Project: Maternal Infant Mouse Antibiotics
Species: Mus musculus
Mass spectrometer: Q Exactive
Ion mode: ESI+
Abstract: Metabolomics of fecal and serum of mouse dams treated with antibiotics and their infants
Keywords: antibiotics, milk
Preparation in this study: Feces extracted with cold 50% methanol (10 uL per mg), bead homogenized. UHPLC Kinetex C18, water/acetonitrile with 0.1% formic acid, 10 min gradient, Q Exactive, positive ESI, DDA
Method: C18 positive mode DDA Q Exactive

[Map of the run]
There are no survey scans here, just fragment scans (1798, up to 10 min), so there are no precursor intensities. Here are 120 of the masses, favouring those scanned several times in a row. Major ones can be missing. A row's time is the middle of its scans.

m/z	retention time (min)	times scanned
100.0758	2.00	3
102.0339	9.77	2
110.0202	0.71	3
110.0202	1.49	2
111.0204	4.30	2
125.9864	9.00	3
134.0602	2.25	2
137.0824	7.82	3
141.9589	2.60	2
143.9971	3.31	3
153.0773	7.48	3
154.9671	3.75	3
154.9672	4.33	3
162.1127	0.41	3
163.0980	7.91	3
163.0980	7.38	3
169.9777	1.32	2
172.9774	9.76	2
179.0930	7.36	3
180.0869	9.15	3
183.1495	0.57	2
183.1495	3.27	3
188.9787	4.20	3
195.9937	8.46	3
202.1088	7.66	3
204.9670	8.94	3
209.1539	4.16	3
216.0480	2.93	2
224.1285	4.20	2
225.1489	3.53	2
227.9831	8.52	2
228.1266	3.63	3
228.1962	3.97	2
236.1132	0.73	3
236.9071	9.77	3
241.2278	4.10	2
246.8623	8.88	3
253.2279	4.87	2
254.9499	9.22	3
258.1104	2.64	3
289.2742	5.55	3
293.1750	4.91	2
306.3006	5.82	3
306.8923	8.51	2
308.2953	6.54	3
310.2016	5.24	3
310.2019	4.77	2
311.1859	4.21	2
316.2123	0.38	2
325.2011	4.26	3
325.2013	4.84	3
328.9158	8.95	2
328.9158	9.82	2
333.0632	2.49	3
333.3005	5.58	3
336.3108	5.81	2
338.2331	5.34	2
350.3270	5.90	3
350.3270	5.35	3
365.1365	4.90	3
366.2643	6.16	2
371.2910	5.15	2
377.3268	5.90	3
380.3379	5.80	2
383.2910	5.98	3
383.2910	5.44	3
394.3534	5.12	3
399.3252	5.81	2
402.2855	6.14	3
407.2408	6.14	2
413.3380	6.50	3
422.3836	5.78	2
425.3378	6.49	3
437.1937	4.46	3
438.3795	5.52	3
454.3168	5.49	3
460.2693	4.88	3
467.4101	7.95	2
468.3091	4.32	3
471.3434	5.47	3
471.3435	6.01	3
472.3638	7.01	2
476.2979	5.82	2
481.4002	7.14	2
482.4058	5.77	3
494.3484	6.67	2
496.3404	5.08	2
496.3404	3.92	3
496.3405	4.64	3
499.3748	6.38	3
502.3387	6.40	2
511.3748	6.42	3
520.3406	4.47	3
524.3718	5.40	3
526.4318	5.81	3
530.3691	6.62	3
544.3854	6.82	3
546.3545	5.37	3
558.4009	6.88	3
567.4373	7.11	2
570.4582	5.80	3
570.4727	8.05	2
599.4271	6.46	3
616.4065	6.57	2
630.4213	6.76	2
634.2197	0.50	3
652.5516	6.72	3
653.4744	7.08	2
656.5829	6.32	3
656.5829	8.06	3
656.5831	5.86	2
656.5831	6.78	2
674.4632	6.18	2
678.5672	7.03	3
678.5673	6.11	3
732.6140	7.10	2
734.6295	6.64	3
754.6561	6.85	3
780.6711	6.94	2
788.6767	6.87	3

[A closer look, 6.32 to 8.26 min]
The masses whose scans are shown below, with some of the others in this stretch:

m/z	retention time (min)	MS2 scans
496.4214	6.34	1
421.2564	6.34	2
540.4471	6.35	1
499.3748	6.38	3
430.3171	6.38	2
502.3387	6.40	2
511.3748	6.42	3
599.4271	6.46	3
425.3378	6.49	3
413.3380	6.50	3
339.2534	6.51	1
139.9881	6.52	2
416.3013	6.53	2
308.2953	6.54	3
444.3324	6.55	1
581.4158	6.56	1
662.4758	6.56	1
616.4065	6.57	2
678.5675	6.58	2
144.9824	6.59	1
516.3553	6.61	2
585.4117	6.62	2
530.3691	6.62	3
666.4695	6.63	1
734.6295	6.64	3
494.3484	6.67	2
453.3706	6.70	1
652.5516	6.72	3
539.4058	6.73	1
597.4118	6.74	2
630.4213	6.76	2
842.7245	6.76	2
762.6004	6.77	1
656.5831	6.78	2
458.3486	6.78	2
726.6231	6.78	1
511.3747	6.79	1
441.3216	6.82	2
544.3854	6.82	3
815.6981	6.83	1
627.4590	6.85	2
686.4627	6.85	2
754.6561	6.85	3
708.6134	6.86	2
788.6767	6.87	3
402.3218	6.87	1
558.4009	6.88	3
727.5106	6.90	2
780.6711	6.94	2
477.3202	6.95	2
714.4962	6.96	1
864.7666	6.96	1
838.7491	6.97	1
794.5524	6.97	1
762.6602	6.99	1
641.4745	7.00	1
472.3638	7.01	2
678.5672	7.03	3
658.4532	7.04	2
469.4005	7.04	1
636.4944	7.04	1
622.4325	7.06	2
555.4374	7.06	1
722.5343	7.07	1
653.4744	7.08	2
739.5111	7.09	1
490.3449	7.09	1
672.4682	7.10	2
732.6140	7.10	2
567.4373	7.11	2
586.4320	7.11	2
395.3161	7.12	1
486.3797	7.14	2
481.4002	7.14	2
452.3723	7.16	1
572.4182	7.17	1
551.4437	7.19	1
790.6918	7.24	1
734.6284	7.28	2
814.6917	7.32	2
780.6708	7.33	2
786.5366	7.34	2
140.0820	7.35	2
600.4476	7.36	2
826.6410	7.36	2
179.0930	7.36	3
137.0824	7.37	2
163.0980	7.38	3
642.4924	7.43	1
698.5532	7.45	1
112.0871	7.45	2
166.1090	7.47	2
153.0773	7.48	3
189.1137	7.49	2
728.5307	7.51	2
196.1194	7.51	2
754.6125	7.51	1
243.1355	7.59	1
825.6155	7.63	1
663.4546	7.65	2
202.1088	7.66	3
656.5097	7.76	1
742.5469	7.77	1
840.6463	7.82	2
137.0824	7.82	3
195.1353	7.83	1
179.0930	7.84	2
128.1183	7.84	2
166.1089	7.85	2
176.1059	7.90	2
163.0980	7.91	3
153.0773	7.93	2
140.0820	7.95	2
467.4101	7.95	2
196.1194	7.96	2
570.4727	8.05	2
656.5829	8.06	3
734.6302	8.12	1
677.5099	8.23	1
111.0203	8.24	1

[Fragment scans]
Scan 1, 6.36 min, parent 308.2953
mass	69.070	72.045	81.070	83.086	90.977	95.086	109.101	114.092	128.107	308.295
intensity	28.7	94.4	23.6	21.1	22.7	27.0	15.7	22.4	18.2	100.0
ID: The ion is C20H38NO+.
Annotated peaks: m/z 308.295 C20H38NO+ precursor | m/z 128.107 C7H14NO+ | m/z 114.092 C6H12NO+ | m/z 109.101 C8H13+ | m/z 95.086 C7H11+ | m/z 83.086 C6H11+ | m/z 81.070 C6H9+ | m/z 72.045 C3H6NO+ | m/z 69.070 C5H9+

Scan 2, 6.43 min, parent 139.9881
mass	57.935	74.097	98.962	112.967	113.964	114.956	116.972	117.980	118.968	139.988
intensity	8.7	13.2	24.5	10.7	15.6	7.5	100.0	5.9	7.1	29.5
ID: Reads as inorganic or metal-containing ion.

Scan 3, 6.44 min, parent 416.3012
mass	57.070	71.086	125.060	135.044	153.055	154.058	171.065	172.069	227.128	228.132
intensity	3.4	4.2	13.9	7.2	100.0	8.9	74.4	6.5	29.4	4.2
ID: The ion is C22H42NO6+. Class: Carboxylic acids and derivatives.
Annotated peaks: m/z 227.128 C12H19O4+ | m/z 171.065 C8H11O4+ | m/z 153.055 C8H9O3+ | m/z 135.044 C8H7O2+ | m/z 125.060 C7H9O2+ | m/z 71.086 C5H11+

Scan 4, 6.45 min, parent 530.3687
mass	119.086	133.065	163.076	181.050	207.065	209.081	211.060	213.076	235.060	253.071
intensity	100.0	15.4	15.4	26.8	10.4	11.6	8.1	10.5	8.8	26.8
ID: Ion formula probably C28H52NO8+.
Annotated peaks: m/z 253.071 C12H13O6+ | m/z 235.060 C12H11O5+ | m/z 213.076 C10H13O5+ | m/z 211.060 C10H11O5+ | m/z 209.081 C11H13O4+ | m/z 207.065 C11H11O4+ | m/z 181.050 C9H9O4+ | m/z 163.076 C10H11O2+ | m/z 133.065 C9H9O+ | m/z 119.086 C9H11+

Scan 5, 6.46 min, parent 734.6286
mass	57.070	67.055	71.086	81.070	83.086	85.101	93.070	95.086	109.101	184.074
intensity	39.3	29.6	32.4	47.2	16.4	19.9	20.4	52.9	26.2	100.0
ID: Low-mass fragments fit 109.101 C8H13+, 95.086 C7H11+, 93.070 C7H9+, 85.101 C6H13+, 83.086 C6H11+, 81.070 C6H9+, 71.086 C5H11+, 67.055 C5H7+, 57.070 C4H9+. No formula scored well. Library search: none.

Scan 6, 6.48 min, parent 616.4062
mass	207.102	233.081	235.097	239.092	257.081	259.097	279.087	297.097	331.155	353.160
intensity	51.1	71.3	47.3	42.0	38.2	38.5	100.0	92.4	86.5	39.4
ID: No formula scored well. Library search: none.

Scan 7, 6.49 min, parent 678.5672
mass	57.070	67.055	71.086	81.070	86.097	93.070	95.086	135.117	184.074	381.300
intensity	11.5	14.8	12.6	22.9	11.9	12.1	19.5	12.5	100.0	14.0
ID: Low-mass fragments fit 135.117 C10H15+, 95.086 C7H11+, 93.070 C7H9+, 86.097 C5H12N+, 81.070 C6H9+, 71.086 C5H11+, 67.055 C5H7+, 57.070 C4H9+. No formula scored well. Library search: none.

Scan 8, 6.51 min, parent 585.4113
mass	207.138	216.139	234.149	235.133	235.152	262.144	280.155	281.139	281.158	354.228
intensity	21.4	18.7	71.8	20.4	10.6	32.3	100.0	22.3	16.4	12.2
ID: Candidate ion formulas, none certain: C31H57N2O8+ 0.50. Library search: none.

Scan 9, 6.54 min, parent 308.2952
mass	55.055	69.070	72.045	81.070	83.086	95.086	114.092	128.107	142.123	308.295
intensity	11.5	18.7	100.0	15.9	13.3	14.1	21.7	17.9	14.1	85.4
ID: A weak lead: FA 18:2 amide of dimethylamine, C20H37NO, [M+H]+.
Annotated peaks: m/z 308.295 C20H38NO+ precursor | m/z 142.123 C8H16NO+ | m/z 128.107 C7H14NO+ | m/z 114.092 C6H12NO+ | m/z 95.086 C7H11+ | m/z 83.086 C6H11+ | m/z 81.070 C6H9+ | m/z 72.045 C3H6NO+ | m/z 69.070 C5H9+ | m/z 55.055 C4H7+

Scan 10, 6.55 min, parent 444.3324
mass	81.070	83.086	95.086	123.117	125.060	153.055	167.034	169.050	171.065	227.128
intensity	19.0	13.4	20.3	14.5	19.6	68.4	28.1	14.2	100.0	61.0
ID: Likely formula C24H42O6 ([M+NH4]+, ion C24H46NO6+). Class: Fatty Acyls. A better scan would help confirm this.
Ranked candidates for C24H42O6 [M+NH4]+: 0.13 CCCCCC=CCC(OC(C)=O)C(CCCCCCCC(=O)OCC)OC(C)=O (in silico) | 0.87 something else
Annotated peaks: m/z 227.128 C12H19O4+ | m/z 171.065 C8H11O4+ | m/z 169.050 C8H9O4+ | m/z 167.034 C8H7O4+ | m/z 153.055 C8H9O3+ | m/z 125.060 C7H9O2+ | m/z 123.117 C9H15+ | m/z 95.086 C7H11+ | m/z 83.086 C6H11+ | m/z 81.070 C6H9+

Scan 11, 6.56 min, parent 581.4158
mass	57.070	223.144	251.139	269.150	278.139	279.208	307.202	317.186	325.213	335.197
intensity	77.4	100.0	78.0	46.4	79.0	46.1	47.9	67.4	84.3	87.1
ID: Low-mass fragments fit 57.070 C4H9+. Candidate ion formulas, none certain: C32H57N2O7+ 0.32. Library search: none.

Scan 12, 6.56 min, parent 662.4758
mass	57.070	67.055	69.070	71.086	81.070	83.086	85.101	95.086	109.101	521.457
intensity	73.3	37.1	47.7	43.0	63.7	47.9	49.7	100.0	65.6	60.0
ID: The ion is C35H69NO8P+. Class: Glycerophospholipids.
Annotated peaks: m/z 521.457 C33H61O4+ | m/z 109.101 C8H13+ | m/z 95.086 C7H11+ | m/z 85.101 C6H13+ | m/z 83.086 C6H11+ | m/z 81.070 C6H9+ | m/z 71.086 C5H11+ | m/z 69.070 C5H9+ | m/z 67.055 C5H7+ | m/z 57.070 C4H9+

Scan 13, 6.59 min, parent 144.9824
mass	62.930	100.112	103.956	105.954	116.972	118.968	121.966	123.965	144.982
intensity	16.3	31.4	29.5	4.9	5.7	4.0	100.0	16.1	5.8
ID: Reads as inorganic or metal-containing ion.

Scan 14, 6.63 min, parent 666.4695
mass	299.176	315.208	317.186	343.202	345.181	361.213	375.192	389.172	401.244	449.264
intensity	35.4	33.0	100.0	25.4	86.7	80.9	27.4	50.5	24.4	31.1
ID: No formula scored well. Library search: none.

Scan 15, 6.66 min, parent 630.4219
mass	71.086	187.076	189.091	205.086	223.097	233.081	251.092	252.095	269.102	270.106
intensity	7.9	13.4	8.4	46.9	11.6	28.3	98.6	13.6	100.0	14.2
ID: Low-mass fragments fit 71.086 C5H11+. No formula scored well. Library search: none.

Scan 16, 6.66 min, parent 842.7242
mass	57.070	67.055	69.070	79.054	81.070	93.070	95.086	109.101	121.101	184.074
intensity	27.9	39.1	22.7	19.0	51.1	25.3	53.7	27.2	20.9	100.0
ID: Low-mass fragments fit 121.101 C9H13+, 109.101 C8H13+, 95.086 C7H11+, 93.070 C7H9+, 81.070 C6H9+, 79.054 C6H7+, 69.070 C5H9+, 67.055 C5H7+, 57.070 C4H9+. No formula scored well. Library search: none.

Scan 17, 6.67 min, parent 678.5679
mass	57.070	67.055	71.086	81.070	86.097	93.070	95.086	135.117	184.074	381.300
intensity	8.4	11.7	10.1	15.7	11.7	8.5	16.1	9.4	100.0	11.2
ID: Low-mass fragments fit 135.117 C10H15+, 95.086 C7H11+, 93.070 C7H9+, 86.097 C5H12N+, 81.070 C6H9+, 71.086 C5H11+, 67.055 C5H7+, 57.070 C4H9+. No formula scored well. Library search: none.

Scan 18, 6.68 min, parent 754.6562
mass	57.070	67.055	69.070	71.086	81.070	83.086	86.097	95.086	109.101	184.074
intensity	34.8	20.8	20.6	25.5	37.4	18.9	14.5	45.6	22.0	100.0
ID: Low-mass fragments fit 109.101 C8H13+, 95.086 C7H11+, 86.097 C5H12N+, 83.086 C6H11+, 81.070 C6H9+, 71.086 C5H11+, 69.070 C5H9+, 67.055 C5H7+, 57.070 C4H9+. No formula scored well. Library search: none.

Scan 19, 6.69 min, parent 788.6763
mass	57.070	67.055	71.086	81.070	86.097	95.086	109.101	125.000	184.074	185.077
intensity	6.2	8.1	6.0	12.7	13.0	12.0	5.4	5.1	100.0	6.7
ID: Low-mass fragments fit 109.101 C8H13+, 95.086 C7H11+, 86.097 C5H12N+, 81.070 C6H9+, 71.086 C5H11+, 67.055 C5H7+, 57.070 C4H9+. No formula scored well. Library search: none.

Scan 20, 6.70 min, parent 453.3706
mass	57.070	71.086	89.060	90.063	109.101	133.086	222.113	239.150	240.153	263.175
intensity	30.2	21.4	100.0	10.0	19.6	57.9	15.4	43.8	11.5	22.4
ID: Ion formula probably C29H50NaO2+. This ion alone may not settle the call.
Annotated peaks: m/z 109.101 C8H13+ | m/z 71.086 C5H11+ | m/z 57.070 C4H9+

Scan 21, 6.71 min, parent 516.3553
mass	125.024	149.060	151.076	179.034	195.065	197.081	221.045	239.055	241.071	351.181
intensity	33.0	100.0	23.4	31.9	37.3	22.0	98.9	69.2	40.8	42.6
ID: Ion formula probably C27H50NO8+.
Annotated peaks: m/z 241.071 C11H13O6+ | m/z 239.055 C11H11O6+ | m/z 221.045 C11H9O5+ | m/z 197.081 C10H13O4+ | m/z 195.065 C10H11O4+ | m/z 179.034 C9H7O4+ | m/z 151.076 C9H11O2+ | m/z 149.060 C9H9O2+ | m/z 125.024 C6H5O3+

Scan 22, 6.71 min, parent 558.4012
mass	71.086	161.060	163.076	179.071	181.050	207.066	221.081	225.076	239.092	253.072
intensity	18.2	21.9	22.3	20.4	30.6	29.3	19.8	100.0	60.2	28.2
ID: Likely formula C30H52O8 ([M+NH4]+, ion C30H56NO8+). Class: Carboxylic acids and derivatives. A better scan would help confirm this.
Annotated peaks: m/z 253.072 C12H13O6+ | m/z 239.092 C12H15O5+ | m/z 225.076 C11H13O5+ | m/z 221.081 C12H13O4+ | m/z 207.066 C11H11O4+ | m/z 181.050 C9H9O4+ | m/z 179.071 C10H11O3+ | m/z 163.076 C10H11O2+ | m/z 161.060 C10H9O2+ | m/z 71.086 C5H11+

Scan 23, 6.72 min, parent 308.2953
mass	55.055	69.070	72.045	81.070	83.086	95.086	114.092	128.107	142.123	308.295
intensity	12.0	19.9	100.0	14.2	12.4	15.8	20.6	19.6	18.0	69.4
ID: A weak lead: FA 18:2 amide of dimethylamine, C20H37NO, [M+H]+.
Annotated peaks: m/z 308.295 C20H38NO+ precursor | m/z 142.123 C8H16NO+ | m/z 128.107 C7H14NO+ | m/z 114.092 C6H12NO+ | m/z 95.086 C7H11+ | m/z 83.086 C6H11+ | m/z 81.070 C6H9+ | m/z 72.045 C3H6NO+ | m/z 69.070 C5H9+ | m/z 55.055 C4H7+

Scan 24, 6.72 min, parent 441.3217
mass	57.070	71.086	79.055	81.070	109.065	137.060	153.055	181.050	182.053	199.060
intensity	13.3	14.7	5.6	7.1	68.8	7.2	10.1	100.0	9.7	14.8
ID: Ion formula probably C25H45O6+.
Ranked candidates for C25H44O6 [M+H]+: 0.09 3,4-bis(2-ethylhexoxycarbonyl)cyclohexane-1-carboxylic acid, CCCCC(CC)COC(=O)C1CCC(C(=O)O)CC1C(=O)OCC(CC)CCCC | 0.05 3,5-bis(2-ethylhexoxycarbonyl)cyclohexane-1-carboxylic acid, CCCCC(CC)COC(=O)C1CC(C(=O)O)CC(C(=O)OCC(CC)CCCC)C1 | 0.05 2,5-bis(2-ethylhexoxycarbonyl)cyclohexane-1-carboxylic acid, CCCCC(CC)COC(=O)C1CCC(C(=O)OCC(CC)CCCC)C(C(=O)O)C1 | 0.04 CC(C)CCCCCOC(=O)C1CCC(C(=O)O)CC1C(=O)OCCCCCC(C)C | 0.03 3,4-bis(octoxycarbonyl)cyclohexane-1-carboxylic acid, CCCCCCCCOC(=O)C1CCC(C(=O)O)CC1C(=O)OCCCCCCCC | 0.74 something else
Annotated peaks: m/z 199.060 C9H11O5+ | m/z 181.050 C9H9O4+ | m/z 153.055 C8H9O3+ | m/z 137.060 C8H9O2+ | m/z 109.065 C7H9O+ | m/z 81.070 C6H9+ | m/z 79.055 C6H7+ | m/z 71.086 C5H11+ | m/z 57.070 C4H9+

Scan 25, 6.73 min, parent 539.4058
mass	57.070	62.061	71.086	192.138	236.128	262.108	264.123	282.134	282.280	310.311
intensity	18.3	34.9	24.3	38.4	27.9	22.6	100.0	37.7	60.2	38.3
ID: Candidate ion formulas, none certain: C30H55N2O6+ 0.77. If C30H55N2O6+: assigned ions: 310.311 C20H40NO+, 282.280 C18H36NO+, 282.134 C14H20NO5+, 264.123 C14H18NO4+, 262.108 C14H16NO4+, 236.128 C13H18NO3+, 192.138 C12H18NO+, 71.086 C5H11+, 62.061 C2H8NO+, 57.070 C4H9+. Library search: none.

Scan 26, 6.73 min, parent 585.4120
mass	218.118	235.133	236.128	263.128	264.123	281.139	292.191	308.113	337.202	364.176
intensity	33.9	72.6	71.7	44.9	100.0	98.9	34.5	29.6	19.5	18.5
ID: Candidate ion formulas, none certain: C31H57N2O8+ 0.75. If C31H57N2O8+: fragment formulas: 337.202 C19H29O5+, 308.113 C15H18NO6+, 292.191 C17H26NO3+, 281.139 C15H21O5+, 264.123 C14H18NO4+, 263.128 C15H19O4+, 236.128 C13H18NO3+, 235.133 C14H19O3+, 218.118 C13H16NO2+. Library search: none.

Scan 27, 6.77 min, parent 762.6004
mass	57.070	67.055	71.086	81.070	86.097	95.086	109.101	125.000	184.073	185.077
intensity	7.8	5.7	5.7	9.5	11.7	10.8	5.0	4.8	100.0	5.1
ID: phosphatidylcholine; PC 34:0; C42H84NO8P; [M+H]+.
Annotated peaks: m/z 184.073 C5H15NO4P+ | m/z 125.000 C2H6O4P+ | m/z 109.101 C8H13+ | m/z 95.086 C7H11+ | m/z 86.097 C5H12N+ | m/z 81.070 C6H9+ | m/z 71.086 C5H11+ | m/z 67.055 C5H7+ | m/z 57.070 C4H9+

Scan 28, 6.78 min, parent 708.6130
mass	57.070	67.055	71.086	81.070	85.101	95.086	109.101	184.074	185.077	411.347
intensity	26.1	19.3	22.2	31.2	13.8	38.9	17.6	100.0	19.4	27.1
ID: Precursor ion composition C43H82NO6+; no structure assigned.
Annotated peaks: m/z 411.347 C25H47O4+ | m/z 109.101 C8H13+ | m/z 95.086 C7H11+ | m/z 85.101 C6H13+ | m/z 81.070 C6H9+ | m/z 71.086 C5H11+ | m/z 67.055 C5H7+ | m/z 57.070 C4H9+

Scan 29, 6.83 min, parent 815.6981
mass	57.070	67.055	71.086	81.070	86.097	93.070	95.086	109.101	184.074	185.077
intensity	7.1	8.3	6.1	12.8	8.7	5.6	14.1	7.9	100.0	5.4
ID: sphingomyelin; SM 42:1;O2; C47H95N2O6P; [M+H]+.
Annotated peaks: m/z 184.074 C5H15NO4P+ | m/z 109.101 C8H13+ | m/z 95.086 C7H11+ | m/z 93.070 C7H9+ | m/z 86.097 C5H12N+ | m/z 81.070 C6H9+ | m/z 71.086 C5H11+ | m/z 67.055 C5H7+ | m/z 57.070 C4H9+

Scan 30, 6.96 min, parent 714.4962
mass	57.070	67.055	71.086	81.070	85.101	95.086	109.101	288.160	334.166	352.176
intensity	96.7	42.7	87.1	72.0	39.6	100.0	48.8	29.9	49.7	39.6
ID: Low-mass fragments fit 109.101 C8H13+, 95.086 C7H11+, 85.101 C6H13+, 81.070 C6H9+, 71.086 C5H11+, 67.055 C5H7+, 57.070 C4H9+. No formula scored well. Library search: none.

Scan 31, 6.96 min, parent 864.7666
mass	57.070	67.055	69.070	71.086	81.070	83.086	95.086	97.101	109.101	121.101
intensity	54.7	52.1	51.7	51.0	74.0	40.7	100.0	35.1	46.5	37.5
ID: Ion formula probably C53H102NO7+.
Annotated peaks: m/z 121.101 C9H13+ | m/z 109.101 C8H13+ | m/z 97.101 C7H13+ | m/z 95.086 C7H11+ | m/z 83.086 C6H11+ | m/z 81.070 C6H9+ | m/z 71.086 C5H11+ | m/z 69.070 C5H9+ | m/z 67.055 C5H7+ | m/z 57.070 C4H9+

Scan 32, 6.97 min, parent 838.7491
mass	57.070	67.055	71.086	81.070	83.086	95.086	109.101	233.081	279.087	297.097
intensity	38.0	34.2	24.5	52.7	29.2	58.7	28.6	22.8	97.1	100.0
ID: Low-mass fragments fit 109.101 C8H13+, 95.086 C7H11+, 83.086 C6H11+, 81.070 C6H9+, 71.086 C5H11+, 67.055 C5H7+, 57.070 C4H9+. No formula scored well. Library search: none.

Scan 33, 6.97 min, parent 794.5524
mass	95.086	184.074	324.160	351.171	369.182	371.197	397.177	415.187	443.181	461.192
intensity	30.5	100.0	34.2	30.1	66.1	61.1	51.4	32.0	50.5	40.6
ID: Low-mass fragments fit 95.086 C7H11+. No formula scored well. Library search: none.

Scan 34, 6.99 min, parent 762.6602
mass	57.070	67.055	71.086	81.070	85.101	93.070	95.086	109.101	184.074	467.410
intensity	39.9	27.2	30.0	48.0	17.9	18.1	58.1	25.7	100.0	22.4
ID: Low-mass fragments fit 109.101 C8H13+, 95.086 C7H11+, 93.070 C7H9+, 85.101 C6H13+, 81.070 C6H9+, 71.086 C5H11+, 67.055 C5H7+, 57.070 C4H9+. No formula scored well. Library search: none.

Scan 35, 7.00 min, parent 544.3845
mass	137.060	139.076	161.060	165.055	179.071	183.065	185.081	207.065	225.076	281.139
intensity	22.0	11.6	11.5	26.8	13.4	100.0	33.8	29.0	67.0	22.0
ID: Likely formula C29H50O8 ([M+NH4]+, ion C29H54NO8+). A better scan would help confirm this.
Annotated peaks: m/z 281.139 C15H21O5+ | m/z 225.076 C11H13O5+ | m/z 207.065 C11H11O4+ | m/z 185.081 C9H13O4+ | m/z 183.065 C9H11O4+ | m/z 179.071 C10H11O3+ | m/z 165.055 C9H9O3+ | m/z 161.060 C10H9O2+ | m/z 139.076 C8H11O2+ | m/z 137.060 C8H9O2+

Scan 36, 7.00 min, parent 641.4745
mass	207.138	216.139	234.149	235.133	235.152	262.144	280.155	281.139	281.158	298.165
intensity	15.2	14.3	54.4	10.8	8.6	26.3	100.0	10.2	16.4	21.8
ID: Ion formula probably C35H65N2O8+.
Annotated peaks: m/z 298.165 C15H24NO5+ | m/z 281.139 C15H21O5+ | m/z 280.155 C15H22NO4+ | m/z 262.144 C15H20NO3+ | m/z 235.133 C14H19O3+ | m/z 234.149 C14H20NO2+ | m/z 216.139 C14H18NO+ | m/z 207.138 C13H19O2+

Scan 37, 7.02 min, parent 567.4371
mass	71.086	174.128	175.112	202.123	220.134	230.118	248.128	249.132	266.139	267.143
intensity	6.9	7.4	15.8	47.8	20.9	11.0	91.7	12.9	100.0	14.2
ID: Ion formula probably C32H59N2O6+.
Annotated peaks: m/z 266.139 C14H20NO4+ | m/z 248.128 C14H18NO3+ | m/z 230.118 C14H16NO2+ | m/z 220.134 C13H18NO2+ | m/z 202.123 C13H16NO+ | m/z 175.112 C12H15O+ | m/z 174.128 C12H16N+ | m/z 71.086 C5H11+

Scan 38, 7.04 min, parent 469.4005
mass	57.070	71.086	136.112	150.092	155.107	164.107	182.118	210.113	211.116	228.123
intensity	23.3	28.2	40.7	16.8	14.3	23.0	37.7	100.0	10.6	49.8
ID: Candidate ion formulas, none certain: C27H53N2O4+ 0.82. The first would be C27H52N2O4 as [M+H]+. If C27H53N2O4+: assigned product ions: 228.123 C11H18NO4+, 210.113 C11H16NO3+, 182.118 C10H16NO2+, 164.107 C10H14NO+, 155.107 C9H15O2+, 150.092 C9H12NO+, 136.112 C9H14N+, 71.086 C5H11+, 57.070 C4H9+. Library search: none.

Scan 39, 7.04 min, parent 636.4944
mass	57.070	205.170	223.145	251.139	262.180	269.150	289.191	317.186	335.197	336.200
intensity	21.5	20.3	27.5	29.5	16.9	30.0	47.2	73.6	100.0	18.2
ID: Low-mass fragments fit 57.070 C4H9+. No formula scored well. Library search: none.

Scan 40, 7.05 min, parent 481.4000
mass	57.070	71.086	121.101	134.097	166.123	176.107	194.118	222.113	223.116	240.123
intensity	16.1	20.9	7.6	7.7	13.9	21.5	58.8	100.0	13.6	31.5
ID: Likely formula C28H49NO4 ([M+NH4]+, ion C28H53N2O4+).
Annotated peaks: m/z 240.123 C12H18NO4+ | m/z 222.113 C12H16NO3+ | m/z 194.118 C11H16NO2+ | m/z 176.107 C11H14NO+ | m/z 166.123 C10H16NO+ | m/z 134.097 C9H12N+ | m/z 121.101 C9H13+ | m/z 71.086 C5H11+ | m/z 57.070 C4H9+

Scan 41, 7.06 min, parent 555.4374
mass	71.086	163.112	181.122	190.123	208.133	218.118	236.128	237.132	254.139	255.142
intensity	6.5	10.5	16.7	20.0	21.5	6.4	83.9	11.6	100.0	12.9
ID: Ion formula probably C31H59N2O6+.
Annotated peaks: m/z 254.139 C13H20NO4+ | m/z 236.128 C13H18NO3+ | m/z 218.118 C13H16NO2+ | m/z 208.133 C12H18NO2+ | m/z 190.123 C12H16NO+ | m/z 181.122 C11H17O2+ | m/z 163.112 C11H15O+ | m/z 71.086 C5H11+

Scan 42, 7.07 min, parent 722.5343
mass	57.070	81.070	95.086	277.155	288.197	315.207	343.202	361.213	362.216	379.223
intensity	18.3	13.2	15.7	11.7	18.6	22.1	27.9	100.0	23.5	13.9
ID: Low-mass fragments fit 95.086 C7H11+, 81.070 C6H9+, 57.070 C4H9+. No formula scored well. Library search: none.

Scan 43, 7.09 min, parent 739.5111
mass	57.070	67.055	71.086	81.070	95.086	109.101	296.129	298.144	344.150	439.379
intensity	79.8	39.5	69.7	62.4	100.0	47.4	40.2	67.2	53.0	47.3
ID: Candidate ion formulas, none certain: C40H71N2O10+ 0.58. If C40H71N2O10+: peaks explained: 439.379 C27H51O4+, 344.150 C19H22NO5+, 298.144 C18H20NO3+, 296.129 C18H18NO3+, 109.101 C8H13+, 95.086 C7H11+, 81.070 C6H9+, 71.086 C5H11+, 67.055 C5H7+, 57.070 C4H9+. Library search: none.

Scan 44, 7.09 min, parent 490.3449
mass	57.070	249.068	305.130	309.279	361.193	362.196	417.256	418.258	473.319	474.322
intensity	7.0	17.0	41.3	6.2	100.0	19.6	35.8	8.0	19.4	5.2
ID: Ion formula probably C29H49NO3P+. Class: Benzene and substituted derivatives. A better scan would help confirm this.
Ranked candidates for C29H45O3P [M+NH4]+: 0.29 bis(2,4-ditert-butylphenyl) methyl phosphite, COP(Oc1ccc(C(C)(C)C)cc1C(C)(C)C)Oc1ccc(C(C)(C)C)cc1C(C)(C)C | 0.08 CC(C)(C)c1ccc(OP(C)(=O)Oc2ccc(C(C)(C)C)cc2C(C)(C)C)c(C(C)(C)C)c1 | 0.63 something else
Annotated peaks: m/z 473.319 C29H46O3P+ | m/z 417.256 C25H38O3P+ | m/z 361.193 C21H30O3P+ | m/z 305.130 C17H22O3P+ | m/z 249.068 C13H14O3P+ | m/z 57.070 C4H9+

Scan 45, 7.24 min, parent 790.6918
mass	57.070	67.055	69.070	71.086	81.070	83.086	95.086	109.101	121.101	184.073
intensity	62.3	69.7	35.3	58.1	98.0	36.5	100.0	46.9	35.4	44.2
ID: Low-mass fragments fit 121.101 C9H13+, 109.101 C8H13+, 95.086 C7H11+, 83.086 C6H11+, 81.070 C6H9+, 71.086 C5H11+, 69.070 C5H9+, 67.055 C5H7+, 57.070 C4H9+. No formula scored well. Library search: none. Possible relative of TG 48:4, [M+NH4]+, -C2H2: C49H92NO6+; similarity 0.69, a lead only.

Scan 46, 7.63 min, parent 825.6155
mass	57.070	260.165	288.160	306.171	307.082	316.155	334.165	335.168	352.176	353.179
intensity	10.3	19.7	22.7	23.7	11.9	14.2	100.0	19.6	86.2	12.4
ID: Low-mass fragments fit 57.070 C4H9+. No formula scored well. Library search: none.

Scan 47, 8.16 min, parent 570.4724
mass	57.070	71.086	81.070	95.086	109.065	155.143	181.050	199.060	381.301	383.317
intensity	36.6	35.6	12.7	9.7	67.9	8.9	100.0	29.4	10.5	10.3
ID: Likely formula C33H60O6 ([M+NH4]+, ion C33H64NO6+).
Ranked candidates for C33H60O6 [M+NH4]+: 0.19 tris(2-ethylhexyl) cyclohexane-1,2,4-tricarboxylate, CCCCC(CC)COC(=O)C1CCC(C(=O)OCC(CC)CCCC)C(C(=O)OCC(CC)CCCC)C1 | 0.05 tris(2-ethylhexyl) cyclohexane-1,2,3-tricarboxylate, CCCCC(CC)COC(=O)C1CCCC(C(=O)OCC(CC)CCCC)C1C(=O)OCC(CC)CCCC | 0.05 tris(2-ethylhexyl) cyclohexane-1,3,5-tricarboxylate, CCCCC(CC)COC(=O)C1CC(C(=O)OCC(CC)CCCC)CC(C(=O)OCC(CC)CCCC)C1 | 0.04 tris(6-methylheptyl) cyclohexane-1,2,4-tricarboxylate, CC(C)CCCCCOC(=O)C1CCC(C(=O)OCCCCCC(C)C)C(C(=O)OCCCCCC(C)C)C1 | 0.04 trioctyl cyclohexane-1,2,4-tricarboxylate, CCCCCCCCOC(=O)C1CCC(C(=O)OCCCCCCCC)C(C(=O)OCCCCCCCC)C1 | 0.63 something else
Annotated peaks: m/z 383.317 C23H43O4+ | m/z 381.301 C23H41O4+ | m/z 199.060 C9H11O5+ | m/z 181.050 C9H9O4+ | m/z 155.143 C10H19O+ | m/z 109.065 C7H9O+ | m/z 95.086 C7H11+ | m/z 81.070 C6H9+ | m/z 71.086 C5H11+ | m/z 57.070 C4H9+

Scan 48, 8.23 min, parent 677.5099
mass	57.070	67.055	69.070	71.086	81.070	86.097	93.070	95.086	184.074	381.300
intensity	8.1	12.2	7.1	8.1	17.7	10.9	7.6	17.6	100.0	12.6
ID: Low-mass fragments fit 95.086 C7H11+, 93.070 C7H9+, 86.097 C5H12N+, 81.070 C6H9+, 71.086 C5H11+, 69.070 C5H9+, 67.055 C5H7+, 57.070 C4H9+. No formula scored well. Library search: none.

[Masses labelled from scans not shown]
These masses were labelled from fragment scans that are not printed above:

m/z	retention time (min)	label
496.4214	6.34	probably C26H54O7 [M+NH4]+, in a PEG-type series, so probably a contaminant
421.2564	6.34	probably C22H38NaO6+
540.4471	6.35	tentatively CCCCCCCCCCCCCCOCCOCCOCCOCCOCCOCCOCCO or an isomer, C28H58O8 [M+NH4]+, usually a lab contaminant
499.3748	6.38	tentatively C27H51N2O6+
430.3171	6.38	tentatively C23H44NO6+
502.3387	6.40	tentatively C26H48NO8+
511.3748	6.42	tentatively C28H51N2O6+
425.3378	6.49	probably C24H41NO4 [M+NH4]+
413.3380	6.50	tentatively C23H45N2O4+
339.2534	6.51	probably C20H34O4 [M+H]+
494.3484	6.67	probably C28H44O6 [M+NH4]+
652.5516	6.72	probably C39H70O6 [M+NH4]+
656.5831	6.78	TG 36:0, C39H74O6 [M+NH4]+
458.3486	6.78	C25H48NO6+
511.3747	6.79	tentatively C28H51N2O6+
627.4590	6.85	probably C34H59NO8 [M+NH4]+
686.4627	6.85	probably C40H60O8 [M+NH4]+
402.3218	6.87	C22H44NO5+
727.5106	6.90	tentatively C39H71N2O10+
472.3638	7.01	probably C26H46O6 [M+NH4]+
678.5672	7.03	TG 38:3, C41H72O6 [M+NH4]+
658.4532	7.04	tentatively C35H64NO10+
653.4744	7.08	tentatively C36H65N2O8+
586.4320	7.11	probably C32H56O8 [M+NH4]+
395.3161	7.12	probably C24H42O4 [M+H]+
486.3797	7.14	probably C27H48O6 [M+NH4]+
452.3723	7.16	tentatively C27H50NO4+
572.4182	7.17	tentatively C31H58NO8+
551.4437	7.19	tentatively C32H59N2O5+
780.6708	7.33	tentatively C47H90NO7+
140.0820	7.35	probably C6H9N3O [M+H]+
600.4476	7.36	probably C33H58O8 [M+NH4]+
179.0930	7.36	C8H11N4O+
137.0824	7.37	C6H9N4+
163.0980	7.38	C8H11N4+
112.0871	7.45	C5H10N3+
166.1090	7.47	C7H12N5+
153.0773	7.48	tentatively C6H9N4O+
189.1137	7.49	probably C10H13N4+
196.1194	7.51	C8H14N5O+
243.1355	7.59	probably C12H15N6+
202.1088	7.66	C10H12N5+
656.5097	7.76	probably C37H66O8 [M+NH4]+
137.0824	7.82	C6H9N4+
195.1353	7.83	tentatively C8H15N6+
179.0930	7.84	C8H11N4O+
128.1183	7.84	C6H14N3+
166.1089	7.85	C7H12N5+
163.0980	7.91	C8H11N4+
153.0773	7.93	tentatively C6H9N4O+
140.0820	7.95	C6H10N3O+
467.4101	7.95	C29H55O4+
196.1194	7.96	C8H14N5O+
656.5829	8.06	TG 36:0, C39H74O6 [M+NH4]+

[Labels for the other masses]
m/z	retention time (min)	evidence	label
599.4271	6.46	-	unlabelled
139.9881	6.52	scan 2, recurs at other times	probably an inorganic or metal-containing ion (perhaps background, or a peak's tail)
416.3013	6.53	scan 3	C22H42NO6+
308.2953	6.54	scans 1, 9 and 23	tentatively FA 18:2 amide of dimethylamine, C20H37NO [M+H]+
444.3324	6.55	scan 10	probably C24H42O6 [M+NH4]+
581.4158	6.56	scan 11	unlabelled
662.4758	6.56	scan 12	C35H69NO8P+
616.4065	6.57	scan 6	unlabelled
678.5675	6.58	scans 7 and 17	unlabelled
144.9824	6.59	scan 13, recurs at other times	probably an inorganic or metal-containing ion (perhaps background, or a peak's tail)
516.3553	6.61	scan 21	tentatively C27H50NO8+
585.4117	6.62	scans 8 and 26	unlabelled
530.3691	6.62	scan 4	tentatively C28H52NO8+
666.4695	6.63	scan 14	unlabelled
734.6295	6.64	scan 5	unlabelled
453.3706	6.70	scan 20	tentatively C29H50NaO2+
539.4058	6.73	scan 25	unlabelled
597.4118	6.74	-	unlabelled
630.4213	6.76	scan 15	unlabelled
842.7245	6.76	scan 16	unlabelled
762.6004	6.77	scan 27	PC 34:0, C42H84NO8P [M+H]+
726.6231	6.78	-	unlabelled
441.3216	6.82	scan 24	tentatively C25H45O6+
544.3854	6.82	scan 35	probably C29H50O8 [M+NH4]+
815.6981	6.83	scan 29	SM 42:1;O2, C47H95N2O6P [M+H]+
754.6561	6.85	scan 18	unlabelled
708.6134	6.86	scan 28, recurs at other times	C43H82NO6+ (perhaps background, or a peak's tail)
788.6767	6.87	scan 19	unlabelled
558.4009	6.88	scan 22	probably C30H52O8 [M+NH4]+
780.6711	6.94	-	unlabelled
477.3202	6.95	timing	probably [M+Na]+ of the molecule that gives 472.3638 (C26H46O6)
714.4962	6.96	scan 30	unlabelled
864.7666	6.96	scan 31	tentatively C53H102NO7+
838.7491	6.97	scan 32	unlabelled
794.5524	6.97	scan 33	unlabelled
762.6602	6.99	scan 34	unlabelled
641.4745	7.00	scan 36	tentatively C35H65N2O8+
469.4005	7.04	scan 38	unlabelled
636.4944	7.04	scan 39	unlabelled
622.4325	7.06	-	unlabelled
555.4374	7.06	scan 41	tentatively C31H59N2O6+
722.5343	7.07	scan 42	unlabelled
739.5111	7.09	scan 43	unlabelled
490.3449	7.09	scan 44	tentatively C29H49NO3P+
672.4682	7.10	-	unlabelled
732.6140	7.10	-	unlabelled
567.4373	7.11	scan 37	tentatively C32H59N2O6+
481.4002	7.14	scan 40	probably C28H49NO4 [M+NH4]+
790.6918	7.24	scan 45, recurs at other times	unlabelled (perhaps background, or a peak's tail)
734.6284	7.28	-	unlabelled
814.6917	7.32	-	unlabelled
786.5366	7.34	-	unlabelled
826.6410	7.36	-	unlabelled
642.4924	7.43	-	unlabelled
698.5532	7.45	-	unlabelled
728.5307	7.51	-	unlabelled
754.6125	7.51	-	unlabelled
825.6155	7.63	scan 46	unlabelled
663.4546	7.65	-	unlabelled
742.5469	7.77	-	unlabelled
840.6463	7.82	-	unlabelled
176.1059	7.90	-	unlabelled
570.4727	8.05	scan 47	probably C33H60O6 [M+NH4]+
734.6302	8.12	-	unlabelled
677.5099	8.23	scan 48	unlabelled
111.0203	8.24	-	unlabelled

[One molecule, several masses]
- At 7.01 min, 2 masses probably come from one molecule, C26H46O6: 472.3638 [M+NH4]+ and 477.3202 [M+Na]+.